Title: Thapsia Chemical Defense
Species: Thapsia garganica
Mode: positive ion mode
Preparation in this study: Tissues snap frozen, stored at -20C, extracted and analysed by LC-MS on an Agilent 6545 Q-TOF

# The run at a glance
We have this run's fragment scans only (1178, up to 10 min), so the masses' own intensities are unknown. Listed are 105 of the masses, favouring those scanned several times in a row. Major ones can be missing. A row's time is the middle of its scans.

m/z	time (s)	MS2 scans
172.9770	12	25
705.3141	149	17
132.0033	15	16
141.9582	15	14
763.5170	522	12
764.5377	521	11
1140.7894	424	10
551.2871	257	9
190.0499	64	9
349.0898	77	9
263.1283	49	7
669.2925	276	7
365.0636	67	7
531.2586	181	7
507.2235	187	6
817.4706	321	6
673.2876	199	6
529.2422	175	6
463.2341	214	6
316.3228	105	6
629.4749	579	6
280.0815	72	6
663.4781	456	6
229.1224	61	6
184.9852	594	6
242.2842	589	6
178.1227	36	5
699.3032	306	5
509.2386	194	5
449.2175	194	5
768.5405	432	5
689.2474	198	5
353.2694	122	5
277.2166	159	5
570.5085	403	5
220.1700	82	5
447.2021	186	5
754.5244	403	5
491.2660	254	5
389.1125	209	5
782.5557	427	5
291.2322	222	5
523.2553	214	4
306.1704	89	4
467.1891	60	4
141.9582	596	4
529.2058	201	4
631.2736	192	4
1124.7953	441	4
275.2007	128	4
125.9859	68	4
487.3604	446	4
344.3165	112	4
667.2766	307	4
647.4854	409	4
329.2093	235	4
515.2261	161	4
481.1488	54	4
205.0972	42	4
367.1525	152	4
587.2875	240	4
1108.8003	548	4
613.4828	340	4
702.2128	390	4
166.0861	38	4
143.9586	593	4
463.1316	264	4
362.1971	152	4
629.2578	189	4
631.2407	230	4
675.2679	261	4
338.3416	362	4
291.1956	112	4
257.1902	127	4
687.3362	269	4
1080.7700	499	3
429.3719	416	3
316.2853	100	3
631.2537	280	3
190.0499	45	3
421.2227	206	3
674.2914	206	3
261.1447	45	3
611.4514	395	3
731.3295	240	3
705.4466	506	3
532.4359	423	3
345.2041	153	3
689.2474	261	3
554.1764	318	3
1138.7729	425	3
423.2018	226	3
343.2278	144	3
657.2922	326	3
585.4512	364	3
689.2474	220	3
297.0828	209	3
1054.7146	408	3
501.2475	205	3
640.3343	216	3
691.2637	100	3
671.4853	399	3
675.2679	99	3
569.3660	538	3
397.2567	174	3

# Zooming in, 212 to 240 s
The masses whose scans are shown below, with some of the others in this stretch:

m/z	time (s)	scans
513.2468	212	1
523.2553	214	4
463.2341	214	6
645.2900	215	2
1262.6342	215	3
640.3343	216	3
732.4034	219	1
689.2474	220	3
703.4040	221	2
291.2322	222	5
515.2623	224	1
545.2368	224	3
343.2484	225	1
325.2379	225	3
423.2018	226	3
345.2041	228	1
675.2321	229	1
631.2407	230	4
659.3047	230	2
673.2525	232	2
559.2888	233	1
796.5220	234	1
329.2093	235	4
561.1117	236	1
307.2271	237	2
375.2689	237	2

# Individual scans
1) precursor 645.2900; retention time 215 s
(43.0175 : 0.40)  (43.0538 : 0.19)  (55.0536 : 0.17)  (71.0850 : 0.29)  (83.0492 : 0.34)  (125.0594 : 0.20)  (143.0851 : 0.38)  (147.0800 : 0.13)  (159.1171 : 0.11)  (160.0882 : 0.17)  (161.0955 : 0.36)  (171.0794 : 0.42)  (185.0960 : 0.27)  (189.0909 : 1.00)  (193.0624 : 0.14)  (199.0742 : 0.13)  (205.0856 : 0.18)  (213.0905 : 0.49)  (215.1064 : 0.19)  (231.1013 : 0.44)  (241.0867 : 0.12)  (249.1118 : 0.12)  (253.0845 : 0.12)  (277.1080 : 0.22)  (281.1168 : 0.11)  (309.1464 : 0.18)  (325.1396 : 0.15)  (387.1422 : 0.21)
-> Tentatively thapsigargicin, CC=C(C)C(=O)OC1C(C)=C2C(C1OC(=O)CCCCC)C(C)(OC(C)=O)CC(OC(=O)CCC)C1(O)C2OC(=O)C1(C)O or a related isomer (C32H46O12, [M+Na]+). (p = 0.51). Likely class: Carboxylic acids and derivatives. Another ion of the same compound would help confirm this.
Peak assignments: 325.1396 = C18H22NaO4+ | 281.1168 = C18H17O3+ | 277.1080 = C15H17O5+ | 253.0845 = C16H13O3+ | 249.1118 = C14H17O4+ | 241.0867 = C15H13O3+ | 231.1013 = C14H15O3+ | 215.1064 = C14H15O2+ | 213.0905 = C14H13O2+ | 205.0856 = C12H13O3+ | 199.0742 = C13H11O2+ | 193.0624 = C12H10NaO+ | 189.0909 = C12H13O2+ | 185.0960 = C13H13O+ | 171.0794 = C12H11O+ | 161.0955 = C11H13O+ | 160.0882 = C11H12O+• | 159.1171 = C12H15+ | 147.0800 = C10H11O+ | 143.0851 = C11H11+ | 125.0594 = C7H9O2+ | 83.0492 = C5H7O+ | 71.0850 = C5H11+ | 55.0536 = C4H7+ | 43.0538 = C3H7+ | 43.0175 = C2H3O+

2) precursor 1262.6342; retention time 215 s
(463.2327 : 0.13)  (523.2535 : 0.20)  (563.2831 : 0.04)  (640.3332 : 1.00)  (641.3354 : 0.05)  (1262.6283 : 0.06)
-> Comes out with scan 1, and the two masses fit one molecule, C32H46O12, as [M+Na]+ there and [2M+NH4]+ here. The ion is then C64H96NO24+.

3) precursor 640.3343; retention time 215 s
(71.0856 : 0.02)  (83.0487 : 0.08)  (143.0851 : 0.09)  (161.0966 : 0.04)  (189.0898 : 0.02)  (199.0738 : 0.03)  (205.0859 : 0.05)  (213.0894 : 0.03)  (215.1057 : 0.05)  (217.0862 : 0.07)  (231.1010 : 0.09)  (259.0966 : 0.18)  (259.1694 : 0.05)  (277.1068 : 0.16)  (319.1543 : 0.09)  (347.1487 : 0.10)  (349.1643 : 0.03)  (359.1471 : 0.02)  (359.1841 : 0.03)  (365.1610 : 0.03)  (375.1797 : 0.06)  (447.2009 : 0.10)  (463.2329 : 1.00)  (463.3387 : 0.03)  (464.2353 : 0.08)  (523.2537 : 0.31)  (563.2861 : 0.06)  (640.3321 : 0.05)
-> Elutes with scan 1, and the two masses fit one molecule, C32H46O12, as [M+Na]+ there and [M+NH4]+ here. That would make the ion C32H50NO12+.
Peak assignments: 640.3321 = precursor | 563.2861 = C30H43O10+ loss of C2H7NO2 | 523.2537 = C27H39O10+ | 463.2329 = C25H35O8+ | 447.2009 = C24H31O8+ | 375.1797 = C21H27O6+ | 347.1487 = C19H23O6+ | 319.1543 = C18H23O5+ | 277.1068 = C15H17O5+ | 259.1694 = C17H23O2+ | 259.0966 = C15H15O4+ | 231.1010 = C14H15O3+ | 217.0862 = C13H13O3+ | 215.1057 = C14H15O2+ | 205.0859 = C12H13O3+ | 161.0966 = C11H13O+ | 143.0851 = C11H11+ | 83.0487 = C5H7O+
Chance of each structure for C32H46O12 [M+NH4]+: 0.49 thapsigargicin, CC=C(C)C(=O)OC1C(C)=C2C(C1OC(=O)CCCCC)C(C)(OC(C)=O)CC(OC(=O)CCC)C1(O)C2OC(=O)C1(C)O | 0.51 none of these

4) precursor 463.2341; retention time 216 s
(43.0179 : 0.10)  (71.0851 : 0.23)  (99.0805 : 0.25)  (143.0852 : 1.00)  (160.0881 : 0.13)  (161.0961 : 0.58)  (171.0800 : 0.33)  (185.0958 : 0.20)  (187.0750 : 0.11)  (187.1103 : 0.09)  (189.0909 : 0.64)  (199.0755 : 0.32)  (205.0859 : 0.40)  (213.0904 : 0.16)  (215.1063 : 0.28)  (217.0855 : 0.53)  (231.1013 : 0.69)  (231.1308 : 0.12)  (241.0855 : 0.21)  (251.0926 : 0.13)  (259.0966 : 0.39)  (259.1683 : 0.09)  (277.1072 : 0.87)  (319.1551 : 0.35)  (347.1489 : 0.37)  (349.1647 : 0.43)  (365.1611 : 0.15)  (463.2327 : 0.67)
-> Best ion formula, uncertain: C25H35O8+. This scan alone may not settle the call. (p = 0.79).
Peak assignments: 463.2327 = precursor | 349.1647 = C19H25O6+ | 347.1489 = C19H23O6+ | 319.1551 = C18H23O5+ | 277.1072 = C15H17O5+ | 259.1683 = C17H23O2+ | 259.0966 = C15H15O4+ | 241.0855 = C15H13O3+ | 231.1013 = C14H15O3+ | 217.0855 = C13H13O3+ | 215.1063 = C14H15O2+ | 213.0904 = C14H13O2+ | 205.0859 = C12H13O3+ | 199.0755 = C13H11O2+ | 189.0909 = C12H13O2+ | 187.1103 = C13H15O+ | 187.0750 = C12H11O2+ | 185.0958 = C13H13O+ | 171.0800 = C12H11O+ | 161.0961 = C11H13O+ | 160.0881 = C11H12O+• | 143.0852 = C11H11+ | 99.0805 = C6H11O+ | 71.0851 = C5H11+ | 43.0179 = C2H3O+

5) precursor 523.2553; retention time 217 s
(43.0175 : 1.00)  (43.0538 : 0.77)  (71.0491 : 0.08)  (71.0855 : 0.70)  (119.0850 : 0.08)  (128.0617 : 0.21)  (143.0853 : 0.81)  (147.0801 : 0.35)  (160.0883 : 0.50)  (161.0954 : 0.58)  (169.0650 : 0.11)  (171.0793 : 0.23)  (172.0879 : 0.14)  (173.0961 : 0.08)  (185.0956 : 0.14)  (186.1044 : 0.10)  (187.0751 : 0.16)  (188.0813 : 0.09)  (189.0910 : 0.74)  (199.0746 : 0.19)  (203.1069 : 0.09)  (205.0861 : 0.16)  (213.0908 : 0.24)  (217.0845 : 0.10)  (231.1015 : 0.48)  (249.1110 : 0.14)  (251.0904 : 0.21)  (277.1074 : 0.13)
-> Best ion formula, uncertain: C27H39O10+. (p = 0.80).
Peak assignments: 277.1074 = C15H17O5+ | 251.0904 = C13H15O5+ | 249.1110 = C14H17O4+ | 231.1015 = C14H15O3+ | 217.0845 = C13H13O3+ | 213.0908 = C14H13O2+ | 205.0861 = C12H13O3+ | 203.1069 = C13H15O2+ | 199.0746 = C13H11O2+ | 189.0910 = C12H13O2+ | 187.0751 = C12H11O2+ | 185.0956 = C13H13O+ | 173.0961 = C12H13O+ | 172.0879 = C12H12O+• | 171.0793 = C12H11O+ | 169.0650 = C12H9O+ | 161.0954 = C11H13O+ | 160.0883 = C11H12O+• | 147.0801 = C10H11O+ | 143.0853 = C11H11+ | 128.0617 = C10H8+• | 119.0850 = C9H11+ | 71.0855 = C5H11+ | 71.0491 = C4H7O+ | 43.0538 = C3H7+ | 43.0175 = C2H3O+

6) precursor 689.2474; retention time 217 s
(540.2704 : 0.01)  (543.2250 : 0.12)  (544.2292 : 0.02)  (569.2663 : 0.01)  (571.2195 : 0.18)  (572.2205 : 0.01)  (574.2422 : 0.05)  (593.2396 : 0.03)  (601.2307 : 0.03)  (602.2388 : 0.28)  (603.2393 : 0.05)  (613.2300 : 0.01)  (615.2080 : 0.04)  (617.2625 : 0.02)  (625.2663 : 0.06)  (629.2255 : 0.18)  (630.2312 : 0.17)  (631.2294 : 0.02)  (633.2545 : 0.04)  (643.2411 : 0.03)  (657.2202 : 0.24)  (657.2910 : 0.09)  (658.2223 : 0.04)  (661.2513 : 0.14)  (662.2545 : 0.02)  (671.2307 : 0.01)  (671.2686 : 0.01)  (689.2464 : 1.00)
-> Mass differences fit CO to 661.2513, CH4O to 657.2202, CH2O2 to 643.2411, C2H4O2 to 629.2255. Candidate ion formulas, none certain: C38H38N2NaO9+ 0.23; C31H45O15S+ 0.08. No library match.

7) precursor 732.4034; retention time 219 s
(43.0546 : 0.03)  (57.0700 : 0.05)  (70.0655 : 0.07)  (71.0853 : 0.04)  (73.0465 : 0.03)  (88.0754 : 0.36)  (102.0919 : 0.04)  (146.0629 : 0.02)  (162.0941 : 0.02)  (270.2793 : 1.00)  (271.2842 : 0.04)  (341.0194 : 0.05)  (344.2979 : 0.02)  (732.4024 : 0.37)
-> Small ions: 88.0754 C4H10NO+, 70.0655 C4H8N+. No confident formula. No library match.

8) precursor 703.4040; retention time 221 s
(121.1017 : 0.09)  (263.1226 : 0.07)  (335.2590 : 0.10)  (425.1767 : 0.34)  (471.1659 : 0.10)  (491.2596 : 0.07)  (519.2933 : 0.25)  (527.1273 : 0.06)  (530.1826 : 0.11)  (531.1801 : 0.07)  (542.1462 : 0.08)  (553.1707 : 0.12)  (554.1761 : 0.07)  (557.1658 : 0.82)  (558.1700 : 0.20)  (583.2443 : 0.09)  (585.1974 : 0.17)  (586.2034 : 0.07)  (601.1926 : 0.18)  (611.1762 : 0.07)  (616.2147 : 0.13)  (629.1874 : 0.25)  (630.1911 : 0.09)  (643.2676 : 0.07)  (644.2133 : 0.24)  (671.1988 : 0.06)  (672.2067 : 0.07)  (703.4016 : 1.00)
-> Best ion formula, uncertain: C37H60NaO11+. Much of the strong signal is not assigned to this ion.

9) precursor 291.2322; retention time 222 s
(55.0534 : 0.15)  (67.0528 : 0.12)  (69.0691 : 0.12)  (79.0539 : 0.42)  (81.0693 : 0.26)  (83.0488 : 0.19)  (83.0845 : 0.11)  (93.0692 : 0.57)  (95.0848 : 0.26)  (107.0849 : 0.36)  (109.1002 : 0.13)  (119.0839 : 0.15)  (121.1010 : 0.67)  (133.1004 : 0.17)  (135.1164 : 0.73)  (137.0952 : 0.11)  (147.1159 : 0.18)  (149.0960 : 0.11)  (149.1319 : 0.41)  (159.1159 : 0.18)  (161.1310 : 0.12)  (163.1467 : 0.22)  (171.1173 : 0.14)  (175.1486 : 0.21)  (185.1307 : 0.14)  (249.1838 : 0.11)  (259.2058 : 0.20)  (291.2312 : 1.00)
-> Composition C19H31O2+; not identified further. (p = 1.00).
Peak assignments: 291.2312 = precursor | 259.2058 = C18H27O+ loss of CH4O | 249.1838 = C16H25O2+ loss of C3H6 | 175.1486 = C13H19+ | 163.1467 = C12H19+ | 161.1310 = C12H17+ | 159.1159 = C12H15+ | 149.1319 = C11H17+ | 149.0960 = C10H13O+ | 147.1159 = C11H15+ | 137.0952 = C9H13O+ | 135.1164 = C10H15+ | 133.1004 = C10H13+ | 121.1010 = C9H13+ | 119.0839 = C9H11+ | 109.1002 = C8H13+ | 107.0849 = C8H11+ | 95.0848 = C7H11+ | 93.0692 = C7H9+ | 83.0845 = C6H11+ | 83.0488 = C5H7O+ | 81.0693 = C6H9+ | 79.0539 = C6H7+ | 69.0691 = C5H9+ | 67.0528 = C5H7+ | 55.0534 = C4H7+

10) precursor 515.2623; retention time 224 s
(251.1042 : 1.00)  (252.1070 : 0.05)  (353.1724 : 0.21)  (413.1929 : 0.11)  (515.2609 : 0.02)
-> Best ion formula, uncertain: C29H39O8+. This scan alone may not settle the call. (p = 0.76).
Peak assignments: 515.2609 = precursor | 413.1929 = C24H29O6+ | 353.1724 = C22H25O4+ | 251.1042 = C17H15O2+

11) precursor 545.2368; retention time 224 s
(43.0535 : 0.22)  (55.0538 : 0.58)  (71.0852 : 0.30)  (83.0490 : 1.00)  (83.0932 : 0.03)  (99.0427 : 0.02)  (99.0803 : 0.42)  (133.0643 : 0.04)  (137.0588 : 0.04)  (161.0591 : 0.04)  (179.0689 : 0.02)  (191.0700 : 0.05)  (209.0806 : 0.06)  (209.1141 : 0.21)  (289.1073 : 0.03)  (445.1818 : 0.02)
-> [M+Na]+ of C27H38O10; best candidate, uncertain: Neohelmanthicin C, CC=C(C)C(=O)OC(c1cc(OC)c2c(c1)OCO2)C(C)OC(=O)C(C)(O)C(C)OC(=O)CCCCC. (p = 0.58).
Peak assignments: 209.1141 = C10H18NaO3+ | 209.0806 = C11H13O4+ | 191.0700 = C11H11O3+ | 161.0591 = C10H9O2+ | 133.0643 = C9H9O+ | 99.0803 = C6H11O+ | 83.0490 = C5H7O+ | 71.0852 = C5H11+ | 55.0538 = C4H7+ | 43.0535 = C3H7+
Chance of each structure for C27H38O10 [M+Na]+: 0.58 Neohelmanthicin C, CC=C(C)C(=O)OC(c1cc(OC)c2c(c1)OCO2)C(C)OC(=O)C(C)(O)C(C)OC(=O)CCCCC | 0.42 none of these

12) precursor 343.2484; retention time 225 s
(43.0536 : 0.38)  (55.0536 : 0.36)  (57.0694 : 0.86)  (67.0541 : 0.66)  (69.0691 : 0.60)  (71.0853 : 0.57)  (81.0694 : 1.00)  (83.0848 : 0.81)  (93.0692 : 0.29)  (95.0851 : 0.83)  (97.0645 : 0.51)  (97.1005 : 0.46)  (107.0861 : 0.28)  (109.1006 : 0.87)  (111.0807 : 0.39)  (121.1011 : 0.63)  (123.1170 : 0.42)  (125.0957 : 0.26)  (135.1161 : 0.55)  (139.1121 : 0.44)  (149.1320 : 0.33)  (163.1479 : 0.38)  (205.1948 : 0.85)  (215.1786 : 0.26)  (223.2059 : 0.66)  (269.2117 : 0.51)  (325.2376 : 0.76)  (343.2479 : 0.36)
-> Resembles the [M+H-H2O]+ spectrum of MG 16:1 (m/z 311.2581); the precursor differs by +O2. Ion formula C19H35O5+. Most simply two more oxygens, position undetermined. The formula is firmer than the structure.
Peak assignments: 343.2479 = precursor | 269.2117 = C16H29O3+ loss of C3H6O2 | 163.1479 = C12H19+ | 149.1320 = C11H17+ | 139.1121 = C9H15O+ | 135.1161 = C10H15+ | 125.0957 = C8H13O+ | 123.1170 = C9H15+ | 121.1011 = C9H13+ | 111.0807 = C7H11O+ | 109.1006 = C8H13+ | 107.0861 = C8H11+ | 97.1005 = C7H13+ | 97.0645 = C6H9O+ | 95.0851 = C7H11+ | 93.0692 = C7H9+ | 83.0848 = C6H11+ | 81.0694 = C6H9+ | 71.0853 = C5H11+ | 69.0691 = C5H9+ | 67.0541 = C5H7+ | 57.0694 = C4H9+ | 55.0536 = C4H7+

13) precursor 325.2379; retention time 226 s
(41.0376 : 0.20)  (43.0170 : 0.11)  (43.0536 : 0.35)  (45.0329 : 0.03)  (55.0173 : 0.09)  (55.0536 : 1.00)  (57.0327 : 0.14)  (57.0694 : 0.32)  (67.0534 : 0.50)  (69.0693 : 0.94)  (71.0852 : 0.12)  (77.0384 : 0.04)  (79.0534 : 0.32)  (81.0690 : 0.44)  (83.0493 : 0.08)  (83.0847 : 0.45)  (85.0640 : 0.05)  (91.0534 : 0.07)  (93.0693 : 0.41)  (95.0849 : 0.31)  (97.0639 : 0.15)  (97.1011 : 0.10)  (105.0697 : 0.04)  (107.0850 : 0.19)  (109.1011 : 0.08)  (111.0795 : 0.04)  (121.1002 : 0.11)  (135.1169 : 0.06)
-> Composition C19H33O4+; not identified further. (p = 0.99).
Peak assignments: 135.1169 = C10H15+ | 121.1002 = C9H13+ | 109.1011 = C8H13+ | 107.0850 = C8H11+ | 105.0697 = C8H9+ | 97.1011 = C7H13+ | 97.0639 = C6H9O+ | 95.0849 = C7H11+ | 93.0693 = C7H9+ | 91.0534 = C7H7+ | 85.0640 = C5H9O+ | 83.0847 = C6H11+ | 83.0493 = C5H7O+ | 81.0690 = C6H9+ | 79.0534 = C6H7+ | 71.0852 = C5H11+ | 69.0693 = C5H9+ | 67.0534 = C5H7+ | 57.0694 = C4H9+ | 57.0327 = C3H5O+ | 55.0536 = C4H7+ | 55.0173 = C3H3O+ | 43.0536 = C3H7+ | 43.0170 = C2H3O+ | 41.0376 = C3H5+

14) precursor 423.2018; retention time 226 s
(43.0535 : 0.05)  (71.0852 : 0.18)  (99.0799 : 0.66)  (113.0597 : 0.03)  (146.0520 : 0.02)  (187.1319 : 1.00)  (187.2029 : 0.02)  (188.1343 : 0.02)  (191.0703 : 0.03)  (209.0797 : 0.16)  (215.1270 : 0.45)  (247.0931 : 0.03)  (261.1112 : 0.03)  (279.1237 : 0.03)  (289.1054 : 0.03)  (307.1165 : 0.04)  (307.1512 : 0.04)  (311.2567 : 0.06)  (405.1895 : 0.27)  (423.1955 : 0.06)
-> Best ion formula, uncertain: C22H31O8+. This scan alone may not settle the call. (p = 0.78).
Peak assignments: 423.1955 = precursor | 405.1895 = C22H29O7+ loss of H2O | 307.1512 = C17H23O5+ | 215.1270 = C11H19O4+ | 209.0797 = C11H13O4+ | 187.1319 = C10H19O3+ | 99.0799 = C6H11O+ | 71.0852 = C5H11+ | 43.0535 = C3H7+

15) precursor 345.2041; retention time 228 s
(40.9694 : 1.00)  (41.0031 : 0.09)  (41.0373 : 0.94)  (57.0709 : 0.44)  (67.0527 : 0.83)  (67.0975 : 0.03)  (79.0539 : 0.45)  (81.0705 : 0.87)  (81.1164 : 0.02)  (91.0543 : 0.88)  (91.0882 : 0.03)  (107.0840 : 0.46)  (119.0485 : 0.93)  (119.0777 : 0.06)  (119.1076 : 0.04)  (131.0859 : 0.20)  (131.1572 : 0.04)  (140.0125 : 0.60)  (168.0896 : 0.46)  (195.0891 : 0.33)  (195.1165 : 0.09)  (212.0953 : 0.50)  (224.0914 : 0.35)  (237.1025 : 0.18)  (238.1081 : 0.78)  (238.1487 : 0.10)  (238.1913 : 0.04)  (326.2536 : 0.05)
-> Best ion formula, uncertain: C19H30NaO4+. This scan alone may not settle the call. (p = 0.75).
Peak assignments: 131.0859 = C10H11+ | 119.0485 = C8H7O+ | 107.0840 = C8H11+ | 91.0543 = C7H7+ | 81.0705 = C6H9+ | 79.0539 = C6H7+ | 41.0373 = C3H5+ | 41.0031 = C2HO+

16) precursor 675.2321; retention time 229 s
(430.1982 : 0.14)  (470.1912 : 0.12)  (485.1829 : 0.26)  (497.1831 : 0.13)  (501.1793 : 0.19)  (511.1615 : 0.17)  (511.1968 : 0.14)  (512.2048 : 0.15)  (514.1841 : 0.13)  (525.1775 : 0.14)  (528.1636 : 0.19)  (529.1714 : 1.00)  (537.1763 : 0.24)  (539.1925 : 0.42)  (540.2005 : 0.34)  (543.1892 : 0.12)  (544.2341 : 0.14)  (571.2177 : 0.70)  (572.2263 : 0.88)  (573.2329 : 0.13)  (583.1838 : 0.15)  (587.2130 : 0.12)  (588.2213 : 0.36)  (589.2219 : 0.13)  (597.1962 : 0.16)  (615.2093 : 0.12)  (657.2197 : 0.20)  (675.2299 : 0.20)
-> Mass differences fit H2O to 657.2197, C2H4O2 to 615.2093, C5H8O4 to 543.1892, C6H10O4 to 529.1714. Candidate ion formulas, none certain: C26H43O20+ 0.58. The first would be C26H42O20 as [M+H]+. If C26H43O20+: peaks explained: 657.2197 C26H41O19+, 615.2093 C24H39O18+, 597.1962 C24H37O17+, 587.2130 C23H39O17+, 583.1838 C23H35O17+, 573.2329 C23H41O16+, 571.2177 C23H39O16+, 543.1892 C21H35O16+, 539.1925 C22H35O15+, 537.1763 C22H33O15+, 529.1714 C20H33O16+, 525.1775 C21H33O15+, 511.1968 C21H35O14+, 511.1615 C20H31O15+, 501.1793 C19H33O15+, 497.1831 C20H33O14+, 485.1829 C19H33O14+. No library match.

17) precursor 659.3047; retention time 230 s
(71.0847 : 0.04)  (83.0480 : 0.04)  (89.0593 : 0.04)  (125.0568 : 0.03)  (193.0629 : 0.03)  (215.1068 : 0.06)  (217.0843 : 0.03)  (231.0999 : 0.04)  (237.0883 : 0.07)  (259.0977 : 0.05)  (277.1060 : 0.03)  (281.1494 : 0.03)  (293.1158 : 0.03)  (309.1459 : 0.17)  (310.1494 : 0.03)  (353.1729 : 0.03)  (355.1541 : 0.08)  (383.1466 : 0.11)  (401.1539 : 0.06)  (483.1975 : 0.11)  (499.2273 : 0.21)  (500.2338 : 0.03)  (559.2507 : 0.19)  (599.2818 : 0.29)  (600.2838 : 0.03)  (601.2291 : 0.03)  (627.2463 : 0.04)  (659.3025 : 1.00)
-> C33H48NaO12+; most likely C33H48O12 as [M+Na]+. No structure assigned. (p = 0.93). Likely class: Carboxylic acids and derivatives.
Peak assignments: 659.3025 = precursor | 483.1975 = C25H32NaO8+ | 401.1539 = C20H26NaO7+ | 355.1541 = C21H23O5+ | 281.1494 = C17H22NaO2+ | 277.1060 = C15H17O5+ | 237.0883 = C14H14NaO2+ | 217.0843 = C13H13O3+ | 215.1068 = C14H15O2+ | 125.0568 = C5H10NaO2+ | 89.0593 = C4H9O2+ | 83.0480 = C5H7O+ | 71.0847 = C5H11+
Chance of each structure for C33H48O12 [M+Na]+: 0.07 CC=C(C)C(=O)OC1C(C)=C2C(C1OC(=O)CCCCCCC)C(C)(OC(C)=O)CC(OC(=O)CC)C1(O)C2OC(=O)C1(C)O | 0.07 CC=C(C)C(=O)OC1C(C)=C2C(C1OC(=O)CCCCC)C(C)(OC(C)=O)CC(OC(=O)C(C)CC)C1(O)C2OC(=O)C1(C)O (in silico) | 0.04 CC=C(C)C(=O)OC1C(C)=C2C(C1OC(=O)CCCCC)C(C)(OC(C)=O)CC(OC(=O)CCC)C1(O)C2OC2OCOC21C | 0.82 none of these

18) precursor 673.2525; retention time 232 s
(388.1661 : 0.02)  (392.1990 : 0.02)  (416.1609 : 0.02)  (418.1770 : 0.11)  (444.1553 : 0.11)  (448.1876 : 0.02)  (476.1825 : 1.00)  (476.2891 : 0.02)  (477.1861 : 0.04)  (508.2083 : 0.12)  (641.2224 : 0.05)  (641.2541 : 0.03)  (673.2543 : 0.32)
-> Candidate ion formulas, none certain: C40H37N2O8+ 0.45. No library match.

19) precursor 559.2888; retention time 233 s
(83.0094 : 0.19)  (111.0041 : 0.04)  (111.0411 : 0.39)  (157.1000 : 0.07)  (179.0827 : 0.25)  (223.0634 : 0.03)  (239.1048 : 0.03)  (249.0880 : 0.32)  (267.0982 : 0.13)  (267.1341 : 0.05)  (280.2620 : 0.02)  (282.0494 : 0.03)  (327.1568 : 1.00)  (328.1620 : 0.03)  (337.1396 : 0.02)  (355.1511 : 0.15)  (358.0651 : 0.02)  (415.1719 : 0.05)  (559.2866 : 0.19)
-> Small ions: 157.1000 C12H13+. Candidate ion formulas, none certain: C29H44NaO9+ 0.09. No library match.

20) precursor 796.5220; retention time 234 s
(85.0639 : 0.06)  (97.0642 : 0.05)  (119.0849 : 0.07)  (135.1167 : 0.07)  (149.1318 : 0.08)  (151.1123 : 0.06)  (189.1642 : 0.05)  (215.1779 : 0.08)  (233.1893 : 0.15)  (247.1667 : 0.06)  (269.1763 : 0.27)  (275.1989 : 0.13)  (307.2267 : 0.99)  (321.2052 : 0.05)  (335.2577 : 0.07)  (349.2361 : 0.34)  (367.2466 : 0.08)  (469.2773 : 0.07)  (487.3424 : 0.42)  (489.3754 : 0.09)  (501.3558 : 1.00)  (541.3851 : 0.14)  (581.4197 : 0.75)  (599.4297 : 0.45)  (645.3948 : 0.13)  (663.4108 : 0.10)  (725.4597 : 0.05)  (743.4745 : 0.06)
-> Best ion formula, uncertain: C43H74NO12+. (p = 0.51).
Peak assignments: 743.4745 = C43H67O10+ loss of 2 H2O + NH3 | 725.4597 = C43H65O9+ | 581.4197 = C30H61O10+ | 541.3851 = C34H53O5+ | 501.3558 = C31H49O5+ | 489.3754 = C27H53O7+ | 487.3424 = C30H47O5+ | 469.2773 = C25H41O8+ | 367.2466 = C21H35O5+ | 349.2361 = C21H33O4+ | 335.2577 = C21H35O3+ | 321.2052 = C19H29O4+ | 307.2267 = C19H31O3+ | 275.1989 = C18H27O2+ | 269.1763 = C18H23NO+• | 247.1667 = C16H23O2+ | 233.1893 = C16H25O+ | 215.1779 = C16H23+ | 189.1642 = C14H21+ | 151.1123 = C10H15O+ | 149.1318 = C11H17+ | 135.1167 = C10H15+ | 119.0849 = C9H11+ | 97.0642 = C6H9O+ | 85.0639 = C5H9O+

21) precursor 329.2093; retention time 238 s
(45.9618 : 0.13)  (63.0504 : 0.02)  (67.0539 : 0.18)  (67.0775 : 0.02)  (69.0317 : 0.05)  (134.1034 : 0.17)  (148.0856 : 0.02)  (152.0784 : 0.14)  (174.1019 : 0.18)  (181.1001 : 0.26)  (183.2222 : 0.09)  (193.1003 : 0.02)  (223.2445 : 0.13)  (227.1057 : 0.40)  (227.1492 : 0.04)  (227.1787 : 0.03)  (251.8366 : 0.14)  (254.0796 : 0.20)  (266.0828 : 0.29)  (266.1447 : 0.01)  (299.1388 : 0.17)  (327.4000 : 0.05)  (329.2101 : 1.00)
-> Composition C19H30NaO3+; not identified further. Another ion of the same compound would help confirm this.

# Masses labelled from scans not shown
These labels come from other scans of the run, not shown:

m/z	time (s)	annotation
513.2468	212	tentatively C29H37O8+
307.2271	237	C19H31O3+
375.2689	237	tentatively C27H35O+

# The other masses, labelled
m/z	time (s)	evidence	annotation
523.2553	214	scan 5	tentatively C27H39O10+
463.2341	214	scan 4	tentatively C25H35O8+
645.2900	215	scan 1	tentatively thapsigargicin or an isomer, C32H46O12 [M+Na]+
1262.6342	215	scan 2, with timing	probably [2M+NH4]+ of the molecule that gives 645.2900 (tentatively thapsigargicin or an isomer)
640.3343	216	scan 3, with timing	probably [M+NH4]+ of the molecule that gives 645.2900 (tentatively thapsigargicin or an isomer)
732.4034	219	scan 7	unknown
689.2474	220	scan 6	unknown
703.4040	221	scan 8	tentatively C37H60NaO11+ (the spectrum may be mixed)
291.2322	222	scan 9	C19H31O2+
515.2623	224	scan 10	tentatively C29H39O8+
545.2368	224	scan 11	tentatively Neohelmanthicin C, C27H38O10 [M+Na]+
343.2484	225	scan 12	C19H35O5+
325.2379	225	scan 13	C19H33O4+
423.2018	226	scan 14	tentatively C22H31O8+
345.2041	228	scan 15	tentatively C19H30NaO4+
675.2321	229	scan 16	unknown
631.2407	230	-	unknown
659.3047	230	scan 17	probably C33H48O12 [M+Na]+
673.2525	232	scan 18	unknown
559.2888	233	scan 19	unknown
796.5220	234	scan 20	tentatively C43H74NO12+
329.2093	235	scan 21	probably C19H30NaO3+
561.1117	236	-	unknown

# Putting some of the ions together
- At 215 s, 3 masses probably come from one molecule, tentatively thapsigargicin or an isomer (C32H46O12): 645.2900 [M+Na]+, 640.3343 [M+NH4]+ and 1262.6342 [2M+NH4]+.